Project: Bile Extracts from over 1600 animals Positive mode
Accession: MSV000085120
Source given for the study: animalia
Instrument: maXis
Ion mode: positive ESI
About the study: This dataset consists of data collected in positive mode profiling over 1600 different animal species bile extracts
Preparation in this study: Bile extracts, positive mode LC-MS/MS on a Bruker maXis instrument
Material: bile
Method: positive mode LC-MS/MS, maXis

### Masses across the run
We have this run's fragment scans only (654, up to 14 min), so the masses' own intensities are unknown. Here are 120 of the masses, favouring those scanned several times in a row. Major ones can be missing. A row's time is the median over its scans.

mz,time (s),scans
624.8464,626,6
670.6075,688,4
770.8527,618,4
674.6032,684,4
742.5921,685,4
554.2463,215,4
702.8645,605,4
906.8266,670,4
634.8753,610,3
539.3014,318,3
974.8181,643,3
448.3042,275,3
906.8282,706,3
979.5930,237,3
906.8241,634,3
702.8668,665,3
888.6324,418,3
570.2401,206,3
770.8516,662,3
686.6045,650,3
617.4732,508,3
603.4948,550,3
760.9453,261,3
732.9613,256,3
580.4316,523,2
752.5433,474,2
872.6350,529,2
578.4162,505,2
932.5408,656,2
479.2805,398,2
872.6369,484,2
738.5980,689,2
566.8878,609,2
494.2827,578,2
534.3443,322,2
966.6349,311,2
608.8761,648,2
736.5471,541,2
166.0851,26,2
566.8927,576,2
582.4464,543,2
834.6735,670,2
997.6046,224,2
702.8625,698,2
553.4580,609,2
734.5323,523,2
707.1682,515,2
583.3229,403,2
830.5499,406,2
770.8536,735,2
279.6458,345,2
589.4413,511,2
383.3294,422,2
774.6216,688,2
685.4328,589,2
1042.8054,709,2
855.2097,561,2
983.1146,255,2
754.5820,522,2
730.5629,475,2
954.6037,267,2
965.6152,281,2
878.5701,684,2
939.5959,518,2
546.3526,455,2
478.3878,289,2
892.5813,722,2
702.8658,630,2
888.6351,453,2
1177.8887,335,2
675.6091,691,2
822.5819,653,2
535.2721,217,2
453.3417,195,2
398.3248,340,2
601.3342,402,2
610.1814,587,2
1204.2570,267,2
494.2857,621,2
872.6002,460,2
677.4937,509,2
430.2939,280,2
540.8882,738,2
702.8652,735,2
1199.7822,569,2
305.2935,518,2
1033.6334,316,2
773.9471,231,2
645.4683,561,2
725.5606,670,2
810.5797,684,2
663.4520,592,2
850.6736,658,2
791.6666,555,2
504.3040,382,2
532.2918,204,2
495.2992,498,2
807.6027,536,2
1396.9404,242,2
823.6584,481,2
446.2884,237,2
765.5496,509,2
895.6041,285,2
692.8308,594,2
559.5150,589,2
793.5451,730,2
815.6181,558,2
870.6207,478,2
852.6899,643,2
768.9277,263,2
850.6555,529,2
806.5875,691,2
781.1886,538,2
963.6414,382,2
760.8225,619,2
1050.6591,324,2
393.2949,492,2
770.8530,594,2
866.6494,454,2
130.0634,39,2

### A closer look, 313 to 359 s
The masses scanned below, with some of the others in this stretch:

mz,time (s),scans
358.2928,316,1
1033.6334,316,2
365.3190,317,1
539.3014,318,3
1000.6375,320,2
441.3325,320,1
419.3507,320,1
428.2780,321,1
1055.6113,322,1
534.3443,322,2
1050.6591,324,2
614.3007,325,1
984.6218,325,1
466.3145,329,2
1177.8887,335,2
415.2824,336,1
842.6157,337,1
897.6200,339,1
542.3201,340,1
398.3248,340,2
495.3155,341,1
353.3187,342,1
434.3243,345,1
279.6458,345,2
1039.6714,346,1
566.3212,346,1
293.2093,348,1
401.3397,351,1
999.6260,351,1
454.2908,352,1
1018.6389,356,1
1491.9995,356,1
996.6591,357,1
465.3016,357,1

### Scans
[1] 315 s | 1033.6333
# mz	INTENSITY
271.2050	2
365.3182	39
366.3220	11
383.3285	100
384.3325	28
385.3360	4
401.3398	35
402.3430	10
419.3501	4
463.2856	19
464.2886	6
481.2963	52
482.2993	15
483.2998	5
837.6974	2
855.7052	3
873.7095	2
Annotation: Best ion formula, uncertain: C54H97O14S2+. Confidence 0.57.
Annotated peaks: 401.3398 C27H45O2+; 383.3285 C27H43O+; 365.3182 C27H41+

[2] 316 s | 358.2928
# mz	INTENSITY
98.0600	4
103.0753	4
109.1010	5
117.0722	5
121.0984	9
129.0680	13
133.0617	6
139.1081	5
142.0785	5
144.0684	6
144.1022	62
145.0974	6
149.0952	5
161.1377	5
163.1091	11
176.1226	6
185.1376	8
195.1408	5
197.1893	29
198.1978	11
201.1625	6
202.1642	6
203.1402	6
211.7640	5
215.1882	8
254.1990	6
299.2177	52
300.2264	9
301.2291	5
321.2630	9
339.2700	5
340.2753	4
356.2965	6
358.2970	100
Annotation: Fragments with one fitting formula: 109.1010 C8H13+, 103.0753 C5H11O2+, 98.0600 C5H8NO+.

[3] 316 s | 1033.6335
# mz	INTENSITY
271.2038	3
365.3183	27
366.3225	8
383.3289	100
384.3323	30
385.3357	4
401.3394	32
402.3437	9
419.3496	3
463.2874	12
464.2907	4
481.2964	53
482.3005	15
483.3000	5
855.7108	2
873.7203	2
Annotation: Best ion formula, uncertain: C54H97O14S2+. Confidence 0.57.
Annotated peaks: 401.3394 C27H45O2+; 383.3289 C27H43O+; 365.3183 C27H41+

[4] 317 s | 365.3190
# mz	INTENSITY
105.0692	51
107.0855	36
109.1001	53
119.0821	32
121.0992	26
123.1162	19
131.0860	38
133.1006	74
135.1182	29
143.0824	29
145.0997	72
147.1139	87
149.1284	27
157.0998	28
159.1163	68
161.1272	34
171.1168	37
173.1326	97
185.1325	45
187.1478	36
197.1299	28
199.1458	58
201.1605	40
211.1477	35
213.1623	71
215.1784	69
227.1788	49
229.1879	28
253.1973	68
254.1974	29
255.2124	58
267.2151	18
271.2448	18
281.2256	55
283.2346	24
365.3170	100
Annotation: Best ion formula, uncertain: C27H41+.

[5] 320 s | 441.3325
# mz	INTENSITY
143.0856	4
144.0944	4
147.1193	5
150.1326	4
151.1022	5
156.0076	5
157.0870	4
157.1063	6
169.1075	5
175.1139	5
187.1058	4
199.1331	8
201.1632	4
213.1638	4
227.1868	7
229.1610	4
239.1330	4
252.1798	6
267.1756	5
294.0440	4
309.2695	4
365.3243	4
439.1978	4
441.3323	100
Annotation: Best ion formula, uncertain: C27H46NaO3+. A better scan would help confirm this.

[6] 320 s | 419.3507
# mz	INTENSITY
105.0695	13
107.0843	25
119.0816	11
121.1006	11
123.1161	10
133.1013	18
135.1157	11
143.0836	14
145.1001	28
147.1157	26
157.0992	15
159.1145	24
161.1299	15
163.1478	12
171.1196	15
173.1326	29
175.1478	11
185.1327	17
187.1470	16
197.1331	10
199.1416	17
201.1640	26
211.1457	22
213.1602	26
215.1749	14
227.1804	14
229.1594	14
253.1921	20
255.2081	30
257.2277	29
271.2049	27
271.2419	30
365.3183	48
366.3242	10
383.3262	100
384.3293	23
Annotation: Composition C27H47O3+; not identified further.

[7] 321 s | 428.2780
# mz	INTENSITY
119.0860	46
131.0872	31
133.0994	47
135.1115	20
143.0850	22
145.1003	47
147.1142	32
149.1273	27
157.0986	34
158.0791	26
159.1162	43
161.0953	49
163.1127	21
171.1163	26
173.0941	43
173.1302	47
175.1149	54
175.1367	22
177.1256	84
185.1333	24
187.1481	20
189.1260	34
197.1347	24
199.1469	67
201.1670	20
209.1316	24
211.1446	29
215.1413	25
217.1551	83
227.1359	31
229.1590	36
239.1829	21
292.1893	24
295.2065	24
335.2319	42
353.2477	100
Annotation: Fragments with one fitting formula: 171.1163 C13H15+, 159.1162 C12H15+, 149.1273 C6H17N2O2+, 145.1003 C11H13+, 143.0850 C11H11+, 135.1115 C5H15N2O2+.

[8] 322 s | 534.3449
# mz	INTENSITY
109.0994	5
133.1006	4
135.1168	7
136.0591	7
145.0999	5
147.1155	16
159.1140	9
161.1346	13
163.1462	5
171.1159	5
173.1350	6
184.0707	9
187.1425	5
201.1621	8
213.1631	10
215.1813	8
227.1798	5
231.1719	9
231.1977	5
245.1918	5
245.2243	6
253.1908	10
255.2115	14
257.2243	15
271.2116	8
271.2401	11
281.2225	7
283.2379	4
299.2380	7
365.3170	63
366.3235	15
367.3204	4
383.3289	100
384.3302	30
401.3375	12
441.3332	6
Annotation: Composition C27H52NO7S+; not identified further. A better scan would help confirm this.

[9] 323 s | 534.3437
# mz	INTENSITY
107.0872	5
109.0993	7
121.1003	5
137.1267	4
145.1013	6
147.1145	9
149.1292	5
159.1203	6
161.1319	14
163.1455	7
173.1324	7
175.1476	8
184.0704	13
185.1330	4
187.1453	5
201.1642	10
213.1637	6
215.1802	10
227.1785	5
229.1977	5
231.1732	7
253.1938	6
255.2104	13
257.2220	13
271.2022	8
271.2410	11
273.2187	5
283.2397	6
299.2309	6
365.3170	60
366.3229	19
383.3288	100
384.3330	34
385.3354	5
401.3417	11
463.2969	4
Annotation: Composition C27H52NO7S+; not identified further. A better scan would help confirm this.

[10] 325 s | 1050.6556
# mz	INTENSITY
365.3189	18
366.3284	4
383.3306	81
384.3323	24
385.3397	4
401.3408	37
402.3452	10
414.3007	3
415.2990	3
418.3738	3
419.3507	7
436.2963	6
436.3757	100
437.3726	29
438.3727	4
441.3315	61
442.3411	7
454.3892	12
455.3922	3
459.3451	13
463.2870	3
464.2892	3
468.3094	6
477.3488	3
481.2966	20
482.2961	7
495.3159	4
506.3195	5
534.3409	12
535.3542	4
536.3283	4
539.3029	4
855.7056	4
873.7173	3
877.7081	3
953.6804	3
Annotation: C54H100NO14S2+; most likely C27H48O7S as [2M+NH4]+. No structure assigned. Confidence 0.89. Class: Steroids and steroid derivatives. This ion alone may not settle the call.
Annotated peaks: 482.2961 C23H48NO5S2+; 459.3451 C29H47O4+; 436.3757 C27H50NO3+; 436.2963 C32H38N+; 419.3507 C27H47O3+; 365.3189 C27H41+

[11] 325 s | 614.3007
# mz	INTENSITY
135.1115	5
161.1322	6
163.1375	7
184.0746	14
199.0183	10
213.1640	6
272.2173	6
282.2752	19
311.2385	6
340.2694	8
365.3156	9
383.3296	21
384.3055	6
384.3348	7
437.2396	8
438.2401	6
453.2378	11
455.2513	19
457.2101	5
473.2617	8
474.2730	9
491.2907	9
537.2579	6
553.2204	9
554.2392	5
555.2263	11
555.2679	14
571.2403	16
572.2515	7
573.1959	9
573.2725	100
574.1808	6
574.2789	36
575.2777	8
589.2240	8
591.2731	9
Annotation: Neutral losses: C3H9N to 555.2263. Fragments with one fitting formula: 161.1322 C12H17+, 135.1115 C5H15N2O2+.

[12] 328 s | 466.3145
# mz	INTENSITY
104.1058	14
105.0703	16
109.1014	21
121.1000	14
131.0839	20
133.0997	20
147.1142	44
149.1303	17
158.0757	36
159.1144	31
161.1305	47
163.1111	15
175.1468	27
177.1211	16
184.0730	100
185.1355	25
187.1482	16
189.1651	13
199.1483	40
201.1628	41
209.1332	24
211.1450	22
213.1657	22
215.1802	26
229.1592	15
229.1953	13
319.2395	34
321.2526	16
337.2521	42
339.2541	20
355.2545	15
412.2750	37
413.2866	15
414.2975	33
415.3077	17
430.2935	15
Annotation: Neutral losses: 2 H2O to 430.2935. Fragments with one fitting formula: 163.1111 C11H15O+, 133.0997 C10H13+, 121.1000 C9H13+, 109.1014 C8H13+, 104.1058 C5H14NO+.

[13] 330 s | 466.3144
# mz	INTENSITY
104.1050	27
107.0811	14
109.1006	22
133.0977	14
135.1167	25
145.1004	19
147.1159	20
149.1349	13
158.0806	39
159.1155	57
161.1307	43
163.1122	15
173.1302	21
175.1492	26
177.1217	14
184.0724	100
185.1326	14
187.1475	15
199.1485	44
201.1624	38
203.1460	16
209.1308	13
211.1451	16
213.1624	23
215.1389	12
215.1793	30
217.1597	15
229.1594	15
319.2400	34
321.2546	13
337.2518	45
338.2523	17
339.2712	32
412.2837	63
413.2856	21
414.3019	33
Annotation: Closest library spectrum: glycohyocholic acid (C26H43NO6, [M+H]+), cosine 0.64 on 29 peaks; too weak to name it. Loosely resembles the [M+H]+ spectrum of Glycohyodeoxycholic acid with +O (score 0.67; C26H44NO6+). Candidate ion formulas, none certain: C26H44NO6+, score 0.64. Under C26H44NO6+: assigned product ions: 412.2837 C26H38NO3+, 337.2518 C24H33O+, 321.2546 C24H33+, 319.2400 C24H31+, 215.1793 C16H23+, 213.1624 C16H21+, 209.1308 C16H17+, 201.1624 C15H21+, 187.1475 C14H19+, 161.1307 C12H17+, 159.1155 C12H15+, 158.0806 C7H12NO3+, 147.1159 C11H15+, 145.1004 C11H13+, 135.1167 C10H15+, 109.1006 C8H13+. Neutral losses: 3 H2O to 412.2837.

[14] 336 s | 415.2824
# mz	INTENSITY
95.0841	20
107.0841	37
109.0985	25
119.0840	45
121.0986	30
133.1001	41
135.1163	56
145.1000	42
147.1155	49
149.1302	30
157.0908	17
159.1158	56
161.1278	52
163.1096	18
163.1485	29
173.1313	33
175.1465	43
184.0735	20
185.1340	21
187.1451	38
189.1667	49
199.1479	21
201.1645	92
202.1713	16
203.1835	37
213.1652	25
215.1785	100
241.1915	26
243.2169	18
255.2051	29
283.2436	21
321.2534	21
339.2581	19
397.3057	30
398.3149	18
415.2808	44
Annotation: Best ion formula, uncertain: C24H40NaO4+. Confidence 0.88. Class: Steroids and steroid derivatives. A better scan would help confirm this.
Annotated peaks: 415.2808 C24H40NaO4+ precursor; 215.1785 C16H23+; 202.1713 C15H22+•; 199.1479 C15H19+; 175.1465 C13H19+; 173.1313 C13H17+; 159.1158 C12H15+; 147.1155 C11H15+; 145.1000 C11H13+; 135.1163 C10H15+; 133.1001 C10H13+; 119.0840 C9H11+; 107.0841 C8H11+; 95.0841 C7H11+
Chance of each structure for C24H40O4 [M+Na]+: 9% Hyodeoxycholic acid, CC(CCC(=O)O)C1CCC2C3CC(O)C4CC(O)CCC4(C)C3CCC12C; 4% Deoxycholic acid, CC(CCC(=O)O)C1CCC2C3CCC4CC(O)CCC4(C)C3CC(O)C12C; 3% ChenoDeoxyCholic acid, CC(CCC(=O)O)C1CCC2C3C(O)CC4CC(O)CCC4(C)C3CCC12C; 84% something else

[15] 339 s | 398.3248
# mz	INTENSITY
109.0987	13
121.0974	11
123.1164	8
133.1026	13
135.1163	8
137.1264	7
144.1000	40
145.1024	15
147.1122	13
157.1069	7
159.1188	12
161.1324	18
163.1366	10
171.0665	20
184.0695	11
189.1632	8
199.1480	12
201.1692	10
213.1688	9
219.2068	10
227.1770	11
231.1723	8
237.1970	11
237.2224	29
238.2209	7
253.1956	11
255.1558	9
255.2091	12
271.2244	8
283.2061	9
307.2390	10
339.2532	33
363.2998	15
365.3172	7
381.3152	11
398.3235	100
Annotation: Best ion formula, uncertain: C23H44NO4+. A better scan would help confirm this.

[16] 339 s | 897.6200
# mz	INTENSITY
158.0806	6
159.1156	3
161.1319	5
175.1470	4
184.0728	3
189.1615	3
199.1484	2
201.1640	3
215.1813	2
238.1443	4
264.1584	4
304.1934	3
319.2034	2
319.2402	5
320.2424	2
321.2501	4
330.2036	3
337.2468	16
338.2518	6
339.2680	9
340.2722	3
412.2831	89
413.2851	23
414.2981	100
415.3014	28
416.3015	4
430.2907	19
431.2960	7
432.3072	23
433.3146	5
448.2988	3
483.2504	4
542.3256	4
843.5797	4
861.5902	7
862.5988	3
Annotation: Best ion formula, uncertain: C52H85N2O10+. A better scan would help confirm this. Confidence 0.71.
Annotated peaks: 861.5902 C52H81N2O8+; 433.3146 C23H45O7+; 432.3072 C26H42NO4+; 414.2981 C26H40NO3+; 412.2831 C26H38NO3+; 339.2680 C24H35O+; 337.2468 C19H33N2O3+; 319.2402 C24H31+; 264.1584 C15H22NO3+; 175.1470 C13H19+; 161.1319 C12H17+; 158.0806 C7H12NO3+
Chance of each structure for C52H84N2O10 [M+H]+: 8% CC(CCC(=O)NCC(=O)O)C1CCC2C3C(O)CC4CC(OC(=O)CNC(=O)CCC(C)C5CCC6C7C(O)CC8CC(O)CCC8(C)C7CC(O)C56C)CCC4(C)C3CCC12C (in silico); 3% CC(CCC(=O)NCC(=O)OC1CCC2(C)C(C1)CC(O)C1C2CC(O)C2(C)C(C(C)CCC(=O)NCC(=O)O)CCC12)C1CCC2C3CCC4CC(O)CCC4(C)C3CC(O)C12C (in silico); 89% something else

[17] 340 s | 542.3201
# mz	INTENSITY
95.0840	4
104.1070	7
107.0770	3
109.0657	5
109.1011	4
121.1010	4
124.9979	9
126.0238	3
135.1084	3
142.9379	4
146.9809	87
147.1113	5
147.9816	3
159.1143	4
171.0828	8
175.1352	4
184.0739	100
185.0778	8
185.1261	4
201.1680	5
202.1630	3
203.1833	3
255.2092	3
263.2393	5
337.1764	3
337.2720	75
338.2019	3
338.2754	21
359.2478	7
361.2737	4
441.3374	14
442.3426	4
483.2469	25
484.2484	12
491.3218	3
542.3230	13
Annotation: Best ion formula, uncertain: C26H50NNaO7P+. Confidence 0.87. Class: Glycerophospholipids.
Annotated peaks: 542.3230 C26H50NNaO7P+ precursor; 483.2469 C23H41NaO7P+; 361.2737 C23H37O3+; 337.2720 C21H37O3+; 146.9809 C2H5NaO4P+; 109.1011 C8H13+; 104.1070 C5H14NO+

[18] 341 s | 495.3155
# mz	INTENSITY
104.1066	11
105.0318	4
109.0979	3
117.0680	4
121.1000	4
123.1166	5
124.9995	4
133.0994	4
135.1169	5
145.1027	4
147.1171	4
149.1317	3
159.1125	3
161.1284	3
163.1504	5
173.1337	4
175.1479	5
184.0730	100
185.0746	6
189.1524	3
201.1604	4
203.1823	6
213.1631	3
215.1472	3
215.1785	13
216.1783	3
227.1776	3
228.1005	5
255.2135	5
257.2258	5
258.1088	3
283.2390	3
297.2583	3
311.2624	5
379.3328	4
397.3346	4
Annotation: Best ion formula, uncertain: C23H48N2O7P+. This ion alone may not settle the call. Confidence 0.58.
Annotated peaks: 257.2258 C19H29+; 228.1005 C14H14NO2+; 215.1785 C16H23+; 184.0730 C5H15NO4P+; 175.1479 C13H19+; 135.1169 C10H15+; 123.1166 C9H15+; 104.1066 C5H14NO+

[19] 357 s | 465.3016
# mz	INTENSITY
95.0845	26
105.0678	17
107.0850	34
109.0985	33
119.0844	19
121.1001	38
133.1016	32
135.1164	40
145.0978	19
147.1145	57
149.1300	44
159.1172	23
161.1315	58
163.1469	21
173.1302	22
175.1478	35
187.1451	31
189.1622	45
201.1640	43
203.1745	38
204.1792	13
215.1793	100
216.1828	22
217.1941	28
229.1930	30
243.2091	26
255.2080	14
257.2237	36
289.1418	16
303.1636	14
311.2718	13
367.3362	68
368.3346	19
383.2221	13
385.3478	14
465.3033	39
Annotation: C27H45O4S+; most likely C27H48O6S as [M+H-2H2O]+. No structure assigned.

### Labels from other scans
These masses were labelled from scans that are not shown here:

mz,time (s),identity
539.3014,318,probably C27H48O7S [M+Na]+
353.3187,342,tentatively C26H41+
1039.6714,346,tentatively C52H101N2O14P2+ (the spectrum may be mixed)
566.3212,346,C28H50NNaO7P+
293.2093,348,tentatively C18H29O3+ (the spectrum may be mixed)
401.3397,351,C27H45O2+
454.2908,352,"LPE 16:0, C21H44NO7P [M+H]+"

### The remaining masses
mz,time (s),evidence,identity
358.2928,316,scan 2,unassigned
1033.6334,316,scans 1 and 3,tentatively C54H97O14S2+
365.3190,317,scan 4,tentatively C27H41+
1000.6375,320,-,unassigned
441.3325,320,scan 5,tentatively C27H46NaO3+
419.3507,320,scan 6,probably C27H47O3+
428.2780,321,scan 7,unassigned
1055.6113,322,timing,probably [2M+Na]+ of the molecule that gives 539.3014 (C27H48O7S)
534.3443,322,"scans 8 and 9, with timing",probably [M+NH4]+ of the molecule that gives 539.3014 (C27H48O7S)
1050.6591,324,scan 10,probably C27H48O7S [2M+NH4]+
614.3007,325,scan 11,unassigned
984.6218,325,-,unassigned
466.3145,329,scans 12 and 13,unassigned
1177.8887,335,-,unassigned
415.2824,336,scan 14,tentatively C24H40NaO4+
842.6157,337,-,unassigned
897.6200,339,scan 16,tentatively C52H85N2O10+
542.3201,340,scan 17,tentatively C26H50NNaO7P+
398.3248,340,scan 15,tentatively C23H44NO4+
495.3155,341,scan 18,tentatively C23H48N2O7P+
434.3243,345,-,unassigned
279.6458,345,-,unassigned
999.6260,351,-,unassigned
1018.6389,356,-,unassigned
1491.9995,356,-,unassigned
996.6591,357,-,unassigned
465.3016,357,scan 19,probably C27H48O6S [M+H-2H2O]+

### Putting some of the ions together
- At 318 s, 3 masses probably come from one molecule, C27H48O7S: 539.3014 [M+Na]+, 534.3443 [M+NH4]+ and 1055.6113 [2M+Na]+.